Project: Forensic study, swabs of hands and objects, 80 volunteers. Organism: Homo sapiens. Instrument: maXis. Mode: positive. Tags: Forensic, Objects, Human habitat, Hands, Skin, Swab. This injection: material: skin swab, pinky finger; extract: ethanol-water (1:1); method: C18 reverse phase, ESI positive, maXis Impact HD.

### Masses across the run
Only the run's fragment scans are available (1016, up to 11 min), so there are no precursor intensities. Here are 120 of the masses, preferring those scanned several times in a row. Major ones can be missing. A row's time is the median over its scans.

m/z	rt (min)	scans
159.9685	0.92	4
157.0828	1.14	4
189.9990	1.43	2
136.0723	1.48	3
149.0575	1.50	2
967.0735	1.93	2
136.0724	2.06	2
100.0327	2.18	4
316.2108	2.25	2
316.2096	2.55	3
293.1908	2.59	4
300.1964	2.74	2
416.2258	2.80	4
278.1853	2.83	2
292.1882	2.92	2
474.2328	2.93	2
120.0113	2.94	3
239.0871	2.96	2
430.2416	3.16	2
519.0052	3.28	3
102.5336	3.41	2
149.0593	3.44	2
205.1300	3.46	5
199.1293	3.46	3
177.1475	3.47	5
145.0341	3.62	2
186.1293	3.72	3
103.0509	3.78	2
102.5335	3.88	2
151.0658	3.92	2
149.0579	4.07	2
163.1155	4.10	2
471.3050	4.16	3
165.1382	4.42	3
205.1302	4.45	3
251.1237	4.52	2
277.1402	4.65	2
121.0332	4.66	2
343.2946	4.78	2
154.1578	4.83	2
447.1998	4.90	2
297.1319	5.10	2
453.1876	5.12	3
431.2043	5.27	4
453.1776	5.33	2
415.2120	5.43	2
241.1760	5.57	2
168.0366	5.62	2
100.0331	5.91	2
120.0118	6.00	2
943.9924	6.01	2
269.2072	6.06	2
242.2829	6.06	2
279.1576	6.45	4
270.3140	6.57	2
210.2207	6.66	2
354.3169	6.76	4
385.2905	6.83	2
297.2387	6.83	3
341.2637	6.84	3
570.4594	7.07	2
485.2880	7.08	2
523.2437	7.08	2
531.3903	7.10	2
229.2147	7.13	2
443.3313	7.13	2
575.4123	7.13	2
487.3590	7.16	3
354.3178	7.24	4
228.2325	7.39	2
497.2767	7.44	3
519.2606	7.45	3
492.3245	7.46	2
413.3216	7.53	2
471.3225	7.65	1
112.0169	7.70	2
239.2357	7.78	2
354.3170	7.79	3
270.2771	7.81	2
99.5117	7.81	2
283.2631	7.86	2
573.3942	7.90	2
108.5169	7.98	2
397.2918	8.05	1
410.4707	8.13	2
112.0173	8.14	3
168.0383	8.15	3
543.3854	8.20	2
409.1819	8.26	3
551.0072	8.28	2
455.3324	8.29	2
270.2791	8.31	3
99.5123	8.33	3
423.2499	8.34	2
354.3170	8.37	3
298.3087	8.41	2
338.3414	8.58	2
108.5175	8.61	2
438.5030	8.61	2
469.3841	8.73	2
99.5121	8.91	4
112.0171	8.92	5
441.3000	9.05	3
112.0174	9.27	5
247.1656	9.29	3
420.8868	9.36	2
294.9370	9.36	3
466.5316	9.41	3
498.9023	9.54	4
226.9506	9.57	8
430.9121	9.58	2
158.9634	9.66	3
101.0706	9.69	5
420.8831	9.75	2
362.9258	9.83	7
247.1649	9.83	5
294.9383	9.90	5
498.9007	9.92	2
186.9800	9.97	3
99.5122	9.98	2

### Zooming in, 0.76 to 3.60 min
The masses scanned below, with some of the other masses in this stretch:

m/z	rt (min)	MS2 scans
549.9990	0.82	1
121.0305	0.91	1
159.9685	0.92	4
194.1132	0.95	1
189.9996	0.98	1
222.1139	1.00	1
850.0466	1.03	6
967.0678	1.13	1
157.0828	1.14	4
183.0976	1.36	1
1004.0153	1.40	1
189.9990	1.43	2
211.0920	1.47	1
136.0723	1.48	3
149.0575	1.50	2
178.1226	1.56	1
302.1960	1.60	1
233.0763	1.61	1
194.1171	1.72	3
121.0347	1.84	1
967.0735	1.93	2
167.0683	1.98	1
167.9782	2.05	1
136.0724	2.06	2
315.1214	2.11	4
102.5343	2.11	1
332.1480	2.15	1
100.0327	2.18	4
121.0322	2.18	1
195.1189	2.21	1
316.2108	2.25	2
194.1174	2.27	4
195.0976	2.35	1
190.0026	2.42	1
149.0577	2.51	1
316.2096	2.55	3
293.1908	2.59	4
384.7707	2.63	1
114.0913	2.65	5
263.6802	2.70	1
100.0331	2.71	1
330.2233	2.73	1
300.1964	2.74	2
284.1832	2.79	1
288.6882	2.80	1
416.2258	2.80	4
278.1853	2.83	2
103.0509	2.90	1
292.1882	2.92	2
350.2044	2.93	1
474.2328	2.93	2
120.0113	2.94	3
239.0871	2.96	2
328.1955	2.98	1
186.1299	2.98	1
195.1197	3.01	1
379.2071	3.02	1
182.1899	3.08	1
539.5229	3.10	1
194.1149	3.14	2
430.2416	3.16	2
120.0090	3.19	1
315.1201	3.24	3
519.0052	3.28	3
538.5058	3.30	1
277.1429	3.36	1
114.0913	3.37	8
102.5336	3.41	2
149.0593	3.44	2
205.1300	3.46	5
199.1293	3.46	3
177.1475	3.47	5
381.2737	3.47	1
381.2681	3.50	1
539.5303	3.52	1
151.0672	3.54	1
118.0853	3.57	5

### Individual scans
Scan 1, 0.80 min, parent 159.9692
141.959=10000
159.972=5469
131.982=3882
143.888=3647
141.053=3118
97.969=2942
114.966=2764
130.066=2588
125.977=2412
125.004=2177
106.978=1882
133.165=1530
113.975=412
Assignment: Reads as inorganic or metal-containing ion. This scan alone may not settle the call.

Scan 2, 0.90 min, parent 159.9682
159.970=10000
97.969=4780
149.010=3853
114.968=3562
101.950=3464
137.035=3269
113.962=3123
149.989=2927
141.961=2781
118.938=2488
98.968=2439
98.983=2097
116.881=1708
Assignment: Reads as inorganic or metal-containing ion. This scan alone may not settle the call.

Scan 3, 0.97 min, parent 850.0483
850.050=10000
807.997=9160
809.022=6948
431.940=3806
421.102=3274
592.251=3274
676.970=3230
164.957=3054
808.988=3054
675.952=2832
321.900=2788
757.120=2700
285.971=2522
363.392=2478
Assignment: Losses from the precursor: C3H6 to 807.997.

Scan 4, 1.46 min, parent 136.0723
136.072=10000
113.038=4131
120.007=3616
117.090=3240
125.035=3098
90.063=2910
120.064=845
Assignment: Ion formula probably C6H11NNaO+. This scan alone may not settle the call. Some main peaks are unassigned, so the spectrum may be mixed.

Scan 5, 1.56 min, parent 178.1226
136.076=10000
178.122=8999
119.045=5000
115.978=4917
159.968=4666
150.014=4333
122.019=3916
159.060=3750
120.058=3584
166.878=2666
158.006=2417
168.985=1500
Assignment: Ion C11H16NO+, likely [M+H]+ of C11H15NO; structure open. Some main peaks are unassigned, so the spectrum may be mixed.

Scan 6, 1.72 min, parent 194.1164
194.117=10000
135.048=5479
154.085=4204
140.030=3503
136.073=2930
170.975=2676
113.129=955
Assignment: Ion formula probably C11H16NO2+.

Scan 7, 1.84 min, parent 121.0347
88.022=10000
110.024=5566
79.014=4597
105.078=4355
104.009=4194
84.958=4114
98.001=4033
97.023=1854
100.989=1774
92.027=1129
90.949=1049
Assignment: Losses from the precursor: NH3 to 104.009.

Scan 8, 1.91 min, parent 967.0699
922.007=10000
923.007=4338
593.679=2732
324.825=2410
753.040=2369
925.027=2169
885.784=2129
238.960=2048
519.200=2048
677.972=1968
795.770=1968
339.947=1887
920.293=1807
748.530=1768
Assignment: Losses from the precursor: C3H6 to 925.027, C2H7N to 922.007.

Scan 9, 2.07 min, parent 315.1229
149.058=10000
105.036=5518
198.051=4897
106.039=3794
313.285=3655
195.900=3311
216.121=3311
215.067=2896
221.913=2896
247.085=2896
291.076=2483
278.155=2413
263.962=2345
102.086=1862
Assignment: Ion formula probably C18H19O5+. Some main peaks are unassigned, so the spectrum may be mixed.

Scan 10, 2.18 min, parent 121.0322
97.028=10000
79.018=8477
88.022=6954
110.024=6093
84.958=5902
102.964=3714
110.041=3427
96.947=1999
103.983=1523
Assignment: Not annotated.

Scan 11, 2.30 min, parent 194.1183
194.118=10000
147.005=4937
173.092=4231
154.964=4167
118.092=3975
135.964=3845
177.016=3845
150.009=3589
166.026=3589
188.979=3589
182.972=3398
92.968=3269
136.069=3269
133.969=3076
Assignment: Ion formula probably C11H16NO2+. This scan alone may not settle the call. Some main peaks are unassigned, so the spectrum may be mixed.

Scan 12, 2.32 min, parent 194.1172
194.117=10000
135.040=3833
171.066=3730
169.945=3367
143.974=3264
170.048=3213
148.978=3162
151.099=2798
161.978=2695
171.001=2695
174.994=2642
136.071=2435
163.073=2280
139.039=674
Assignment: Ion formula probably C11H16NO2+. Some main peaks are unassigned, so the spectrum may be mixed.

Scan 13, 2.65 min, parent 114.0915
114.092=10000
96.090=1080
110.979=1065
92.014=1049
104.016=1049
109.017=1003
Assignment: Ion formula probably C6H12NO+. This scan alone may not settle the call.

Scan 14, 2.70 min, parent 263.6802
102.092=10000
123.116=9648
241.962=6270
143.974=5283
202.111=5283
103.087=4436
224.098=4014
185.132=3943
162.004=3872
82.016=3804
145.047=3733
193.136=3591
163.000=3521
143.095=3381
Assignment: Unknown.

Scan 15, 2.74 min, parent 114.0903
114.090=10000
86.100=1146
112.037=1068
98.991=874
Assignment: The ion is C6H12NO+. This scan alone may not settle the call.

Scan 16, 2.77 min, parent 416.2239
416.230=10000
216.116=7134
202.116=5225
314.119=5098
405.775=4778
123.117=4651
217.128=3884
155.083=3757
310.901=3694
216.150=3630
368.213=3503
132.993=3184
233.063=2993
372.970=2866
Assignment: Low-mass fragments fit 123.117 C9H15+.

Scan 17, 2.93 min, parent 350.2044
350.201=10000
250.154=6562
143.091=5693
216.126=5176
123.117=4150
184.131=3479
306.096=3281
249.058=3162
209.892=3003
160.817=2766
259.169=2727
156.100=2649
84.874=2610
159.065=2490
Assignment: Low-mass fragments fit 143.091 C5H11N4O+, 123.117 C9H15+.

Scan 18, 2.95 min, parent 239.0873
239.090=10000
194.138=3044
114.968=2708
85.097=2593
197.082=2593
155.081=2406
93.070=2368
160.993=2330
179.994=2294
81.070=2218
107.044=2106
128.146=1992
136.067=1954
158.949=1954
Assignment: The ion is C10H16NaO5+. This ion alone may not settle the call. Some main peaks are unassigned, so the spectrum may be mixed.

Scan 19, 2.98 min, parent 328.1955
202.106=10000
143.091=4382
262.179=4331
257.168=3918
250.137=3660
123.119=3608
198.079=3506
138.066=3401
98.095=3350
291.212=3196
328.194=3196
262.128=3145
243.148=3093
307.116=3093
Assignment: Low-mass fragments fit 143.091 C5H11N4O+, 98.095 C6H12N+.

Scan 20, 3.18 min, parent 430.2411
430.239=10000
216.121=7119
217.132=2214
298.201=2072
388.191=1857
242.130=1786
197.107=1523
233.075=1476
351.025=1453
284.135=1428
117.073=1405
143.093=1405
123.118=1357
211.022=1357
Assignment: Losses from the precursor: C5H8O4 to 298.201. Low-mass fragments fit 123.118 C9H15+.

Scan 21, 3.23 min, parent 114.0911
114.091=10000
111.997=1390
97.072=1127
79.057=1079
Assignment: The ion is C6H12NO+.

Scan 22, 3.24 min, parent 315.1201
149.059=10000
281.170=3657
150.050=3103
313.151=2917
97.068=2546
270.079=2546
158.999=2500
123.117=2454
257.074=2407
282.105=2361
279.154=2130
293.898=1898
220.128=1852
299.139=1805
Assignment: Ion formula probably C18H19O5+. This scan alone may not settle the call. Some main peaks are unassigned, so the spectrum may be mixed.

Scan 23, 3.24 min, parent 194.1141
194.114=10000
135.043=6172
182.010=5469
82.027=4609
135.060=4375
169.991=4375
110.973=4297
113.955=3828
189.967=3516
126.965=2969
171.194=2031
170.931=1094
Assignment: Ion formula probably C9H17NNaO2+.

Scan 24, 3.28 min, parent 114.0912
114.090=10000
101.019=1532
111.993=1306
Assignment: The ion is C6H12NO+. This scan alone may not settle the call.

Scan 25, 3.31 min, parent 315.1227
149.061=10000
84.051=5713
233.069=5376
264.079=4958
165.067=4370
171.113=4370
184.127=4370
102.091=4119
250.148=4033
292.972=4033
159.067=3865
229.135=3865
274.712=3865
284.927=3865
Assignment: Ion formula probably C18H19O5+. This scan alone may not settle the call. Some main peaks are unassigned, so the spectrum may be mixed.

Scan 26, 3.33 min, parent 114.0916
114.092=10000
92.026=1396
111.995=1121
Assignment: The ion is C6H12NO+. This scan alone may not settle the call.

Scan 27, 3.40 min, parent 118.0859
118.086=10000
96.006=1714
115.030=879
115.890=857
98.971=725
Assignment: Ion formula probably C5H12NO2+.

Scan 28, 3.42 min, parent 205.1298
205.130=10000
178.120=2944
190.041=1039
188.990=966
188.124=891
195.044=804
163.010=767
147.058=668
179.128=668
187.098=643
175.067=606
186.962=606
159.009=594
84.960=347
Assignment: The ion is C10H18N2NaO+. This ion alone may not settle the call.

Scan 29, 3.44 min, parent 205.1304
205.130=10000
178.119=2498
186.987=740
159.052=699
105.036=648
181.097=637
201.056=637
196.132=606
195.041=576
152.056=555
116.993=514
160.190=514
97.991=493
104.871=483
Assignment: The ion is C10H18N2NaO+. This ion alone may not settle the call.

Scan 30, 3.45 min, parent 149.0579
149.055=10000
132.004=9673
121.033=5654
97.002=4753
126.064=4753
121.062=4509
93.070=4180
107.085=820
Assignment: Low-mass fragments fit 93.070 C7H9+.

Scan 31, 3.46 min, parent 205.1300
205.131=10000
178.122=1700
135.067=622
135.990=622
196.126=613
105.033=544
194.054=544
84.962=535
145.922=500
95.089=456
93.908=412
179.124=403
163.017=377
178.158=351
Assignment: The ion is C10H18N2NaO+. This ion alone may not settle the call.

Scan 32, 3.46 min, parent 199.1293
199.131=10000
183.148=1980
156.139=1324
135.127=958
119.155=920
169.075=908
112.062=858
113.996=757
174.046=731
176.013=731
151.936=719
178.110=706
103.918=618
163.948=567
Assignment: No confident match or formula.

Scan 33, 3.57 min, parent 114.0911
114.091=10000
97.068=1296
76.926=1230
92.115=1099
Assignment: The ion is C6H12NO+.

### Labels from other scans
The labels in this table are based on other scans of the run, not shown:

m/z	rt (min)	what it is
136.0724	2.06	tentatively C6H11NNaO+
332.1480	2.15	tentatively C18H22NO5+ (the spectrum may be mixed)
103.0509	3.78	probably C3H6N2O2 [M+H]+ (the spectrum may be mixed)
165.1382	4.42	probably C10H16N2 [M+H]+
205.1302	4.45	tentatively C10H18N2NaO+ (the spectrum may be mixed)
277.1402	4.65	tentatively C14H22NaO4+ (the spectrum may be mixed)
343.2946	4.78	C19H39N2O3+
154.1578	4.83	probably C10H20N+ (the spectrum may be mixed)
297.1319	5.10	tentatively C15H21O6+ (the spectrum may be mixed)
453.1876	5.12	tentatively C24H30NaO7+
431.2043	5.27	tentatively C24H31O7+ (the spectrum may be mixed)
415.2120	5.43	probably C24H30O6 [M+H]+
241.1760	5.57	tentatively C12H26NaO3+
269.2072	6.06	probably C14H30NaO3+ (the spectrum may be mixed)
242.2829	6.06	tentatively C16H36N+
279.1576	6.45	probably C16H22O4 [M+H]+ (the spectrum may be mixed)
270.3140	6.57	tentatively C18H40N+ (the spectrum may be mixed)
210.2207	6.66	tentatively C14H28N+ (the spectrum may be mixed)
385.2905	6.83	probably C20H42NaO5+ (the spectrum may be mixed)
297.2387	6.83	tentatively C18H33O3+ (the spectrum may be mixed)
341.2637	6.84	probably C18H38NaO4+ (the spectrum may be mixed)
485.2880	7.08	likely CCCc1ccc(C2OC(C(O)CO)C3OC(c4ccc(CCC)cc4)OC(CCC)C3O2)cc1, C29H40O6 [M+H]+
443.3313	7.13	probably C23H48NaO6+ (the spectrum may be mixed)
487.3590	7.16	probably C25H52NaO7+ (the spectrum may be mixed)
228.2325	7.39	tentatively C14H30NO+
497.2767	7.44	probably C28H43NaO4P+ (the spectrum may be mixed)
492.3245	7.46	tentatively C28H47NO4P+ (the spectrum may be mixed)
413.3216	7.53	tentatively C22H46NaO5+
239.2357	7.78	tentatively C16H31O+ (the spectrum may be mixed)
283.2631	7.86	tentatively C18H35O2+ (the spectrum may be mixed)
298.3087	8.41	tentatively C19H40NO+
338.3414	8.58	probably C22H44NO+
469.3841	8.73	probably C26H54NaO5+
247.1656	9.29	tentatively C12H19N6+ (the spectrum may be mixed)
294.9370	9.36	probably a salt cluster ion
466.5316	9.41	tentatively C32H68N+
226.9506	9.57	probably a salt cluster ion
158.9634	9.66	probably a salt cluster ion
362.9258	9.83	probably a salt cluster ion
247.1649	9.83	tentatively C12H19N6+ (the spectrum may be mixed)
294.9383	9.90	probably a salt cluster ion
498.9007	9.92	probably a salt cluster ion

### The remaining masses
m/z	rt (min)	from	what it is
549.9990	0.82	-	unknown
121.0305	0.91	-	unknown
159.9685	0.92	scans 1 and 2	probably an inorganic or metal-containing ion
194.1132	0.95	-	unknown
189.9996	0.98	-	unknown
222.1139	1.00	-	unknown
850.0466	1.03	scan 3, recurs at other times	unknown (perhaps background, or a peak's tail)
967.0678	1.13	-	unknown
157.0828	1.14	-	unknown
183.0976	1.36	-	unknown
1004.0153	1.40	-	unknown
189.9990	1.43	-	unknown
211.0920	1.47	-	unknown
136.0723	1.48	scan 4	tentatively C6H11NNaO+ (the spectrum may be mixed)
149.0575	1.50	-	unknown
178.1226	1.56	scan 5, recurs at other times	probably C11H15NO [M+H]+ (the spectrum may be mixed) (perhaps background, or a peak's tail)
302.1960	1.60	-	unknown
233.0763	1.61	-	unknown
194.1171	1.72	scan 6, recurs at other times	tentatively C11H16NO2+ (perhaps background, or a peak's tail)
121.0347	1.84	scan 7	unknown
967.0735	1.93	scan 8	unknown
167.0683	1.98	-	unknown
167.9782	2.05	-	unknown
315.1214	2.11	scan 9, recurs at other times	tentatively C18H19O5+ (the spectrum may be mixed) (perhaps background, or a peak's tail)
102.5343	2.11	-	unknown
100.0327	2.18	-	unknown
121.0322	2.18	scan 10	unknown
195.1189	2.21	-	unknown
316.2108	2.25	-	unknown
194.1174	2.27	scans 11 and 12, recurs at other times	tentatively C11H16NO2+ (the spectrum may be mixed) (perhaps background, or a peak's tail)
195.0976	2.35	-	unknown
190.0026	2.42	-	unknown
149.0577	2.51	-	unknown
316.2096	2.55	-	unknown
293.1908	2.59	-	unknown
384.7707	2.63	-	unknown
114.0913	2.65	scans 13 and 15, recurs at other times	tentatively C6H12NO+ (perhaps background, or a peak's tail)
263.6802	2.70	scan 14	unknown
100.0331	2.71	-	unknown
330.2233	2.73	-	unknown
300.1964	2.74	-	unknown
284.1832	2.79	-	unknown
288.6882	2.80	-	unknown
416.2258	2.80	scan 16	unknown
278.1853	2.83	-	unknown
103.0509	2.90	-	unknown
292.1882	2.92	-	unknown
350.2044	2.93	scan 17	unknown
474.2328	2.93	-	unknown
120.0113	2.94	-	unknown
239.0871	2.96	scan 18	probably C10H16NaO5+ (the spectrum may be mixed)
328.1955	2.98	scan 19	unknown
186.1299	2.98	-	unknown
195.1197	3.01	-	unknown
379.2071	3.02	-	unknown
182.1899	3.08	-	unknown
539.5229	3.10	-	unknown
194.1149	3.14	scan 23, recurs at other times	tentatively C9H17NNaO2+ (perhaps background, or a peak's tail)
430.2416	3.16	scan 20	unknown
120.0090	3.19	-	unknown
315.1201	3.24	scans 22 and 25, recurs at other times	tentatively C18H19O5+ (the spectrum may be mixed) (perhaps background, or a peak's tail)
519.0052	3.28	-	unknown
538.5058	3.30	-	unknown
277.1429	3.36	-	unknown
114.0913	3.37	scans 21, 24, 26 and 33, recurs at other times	probably C6H12NO+ (perhaps background, or a peak's tail)
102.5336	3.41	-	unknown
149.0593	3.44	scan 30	unknown
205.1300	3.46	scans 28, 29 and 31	probably C10H18N2NaO+
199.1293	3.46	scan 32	unknown
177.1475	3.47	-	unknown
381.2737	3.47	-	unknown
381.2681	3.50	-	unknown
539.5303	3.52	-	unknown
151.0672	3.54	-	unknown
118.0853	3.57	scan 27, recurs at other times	tentatively C5H12NO2+ (perhaps background, or a peak's tail)
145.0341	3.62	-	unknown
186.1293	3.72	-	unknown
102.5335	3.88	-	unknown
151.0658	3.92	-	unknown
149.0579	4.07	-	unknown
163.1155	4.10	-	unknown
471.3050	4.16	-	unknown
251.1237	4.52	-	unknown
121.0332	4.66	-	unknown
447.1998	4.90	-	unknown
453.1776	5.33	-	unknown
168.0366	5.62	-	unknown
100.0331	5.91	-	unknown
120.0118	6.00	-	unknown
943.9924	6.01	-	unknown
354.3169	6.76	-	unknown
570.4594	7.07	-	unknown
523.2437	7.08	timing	probably [M+K]+ of the molecule that gives 485.2880 (C29H40O6)
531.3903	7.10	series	likely a PEG-type polymer or detergent, one of a series 44.026 Da apart in neutral mass
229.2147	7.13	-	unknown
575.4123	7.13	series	likely a PEG-type polymer or detergent, one of a series 44.026 Da apart in neutral mass
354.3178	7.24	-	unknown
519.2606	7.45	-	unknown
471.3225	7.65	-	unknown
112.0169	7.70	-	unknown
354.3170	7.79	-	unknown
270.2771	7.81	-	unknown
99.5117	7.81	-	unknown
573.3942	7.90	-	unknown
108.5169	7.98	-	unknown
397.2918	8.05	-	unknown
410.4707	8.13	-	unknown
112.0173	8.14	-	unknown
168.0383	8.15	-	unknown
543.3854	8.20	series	likely a PEG-type polymer or detergent, one of a series 44.026 Da apart in neutral mass
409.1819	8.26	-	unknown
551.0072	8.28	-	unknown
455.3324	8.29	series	likely a PEG-type polymer or detergent, one of a series 44.026 Da apart in neutral mass
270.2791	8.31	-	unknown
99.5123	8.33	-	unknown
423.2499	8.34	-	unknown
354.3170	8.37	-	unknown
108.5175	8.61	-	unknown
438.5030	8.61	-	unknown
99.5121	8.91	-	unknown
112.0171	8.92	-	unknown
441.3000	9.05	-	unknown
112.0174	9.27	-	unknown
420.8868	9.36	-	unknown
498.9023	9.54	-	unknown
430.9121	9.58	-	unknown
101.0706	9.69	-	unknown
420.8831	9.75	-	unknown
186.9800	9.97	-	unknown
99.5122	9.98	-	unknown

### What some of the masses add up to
- At 7.08 min, 2 masses probably come from one molecule, likely CCCc1ccc(C2OC(C(O)CO)C3OC(c4ccc(CCC)cc4)OC(CCC)C3O2)cc1 (C29H40O6): 485.2880 [M+H]+ and 523.2437 [M+K]+.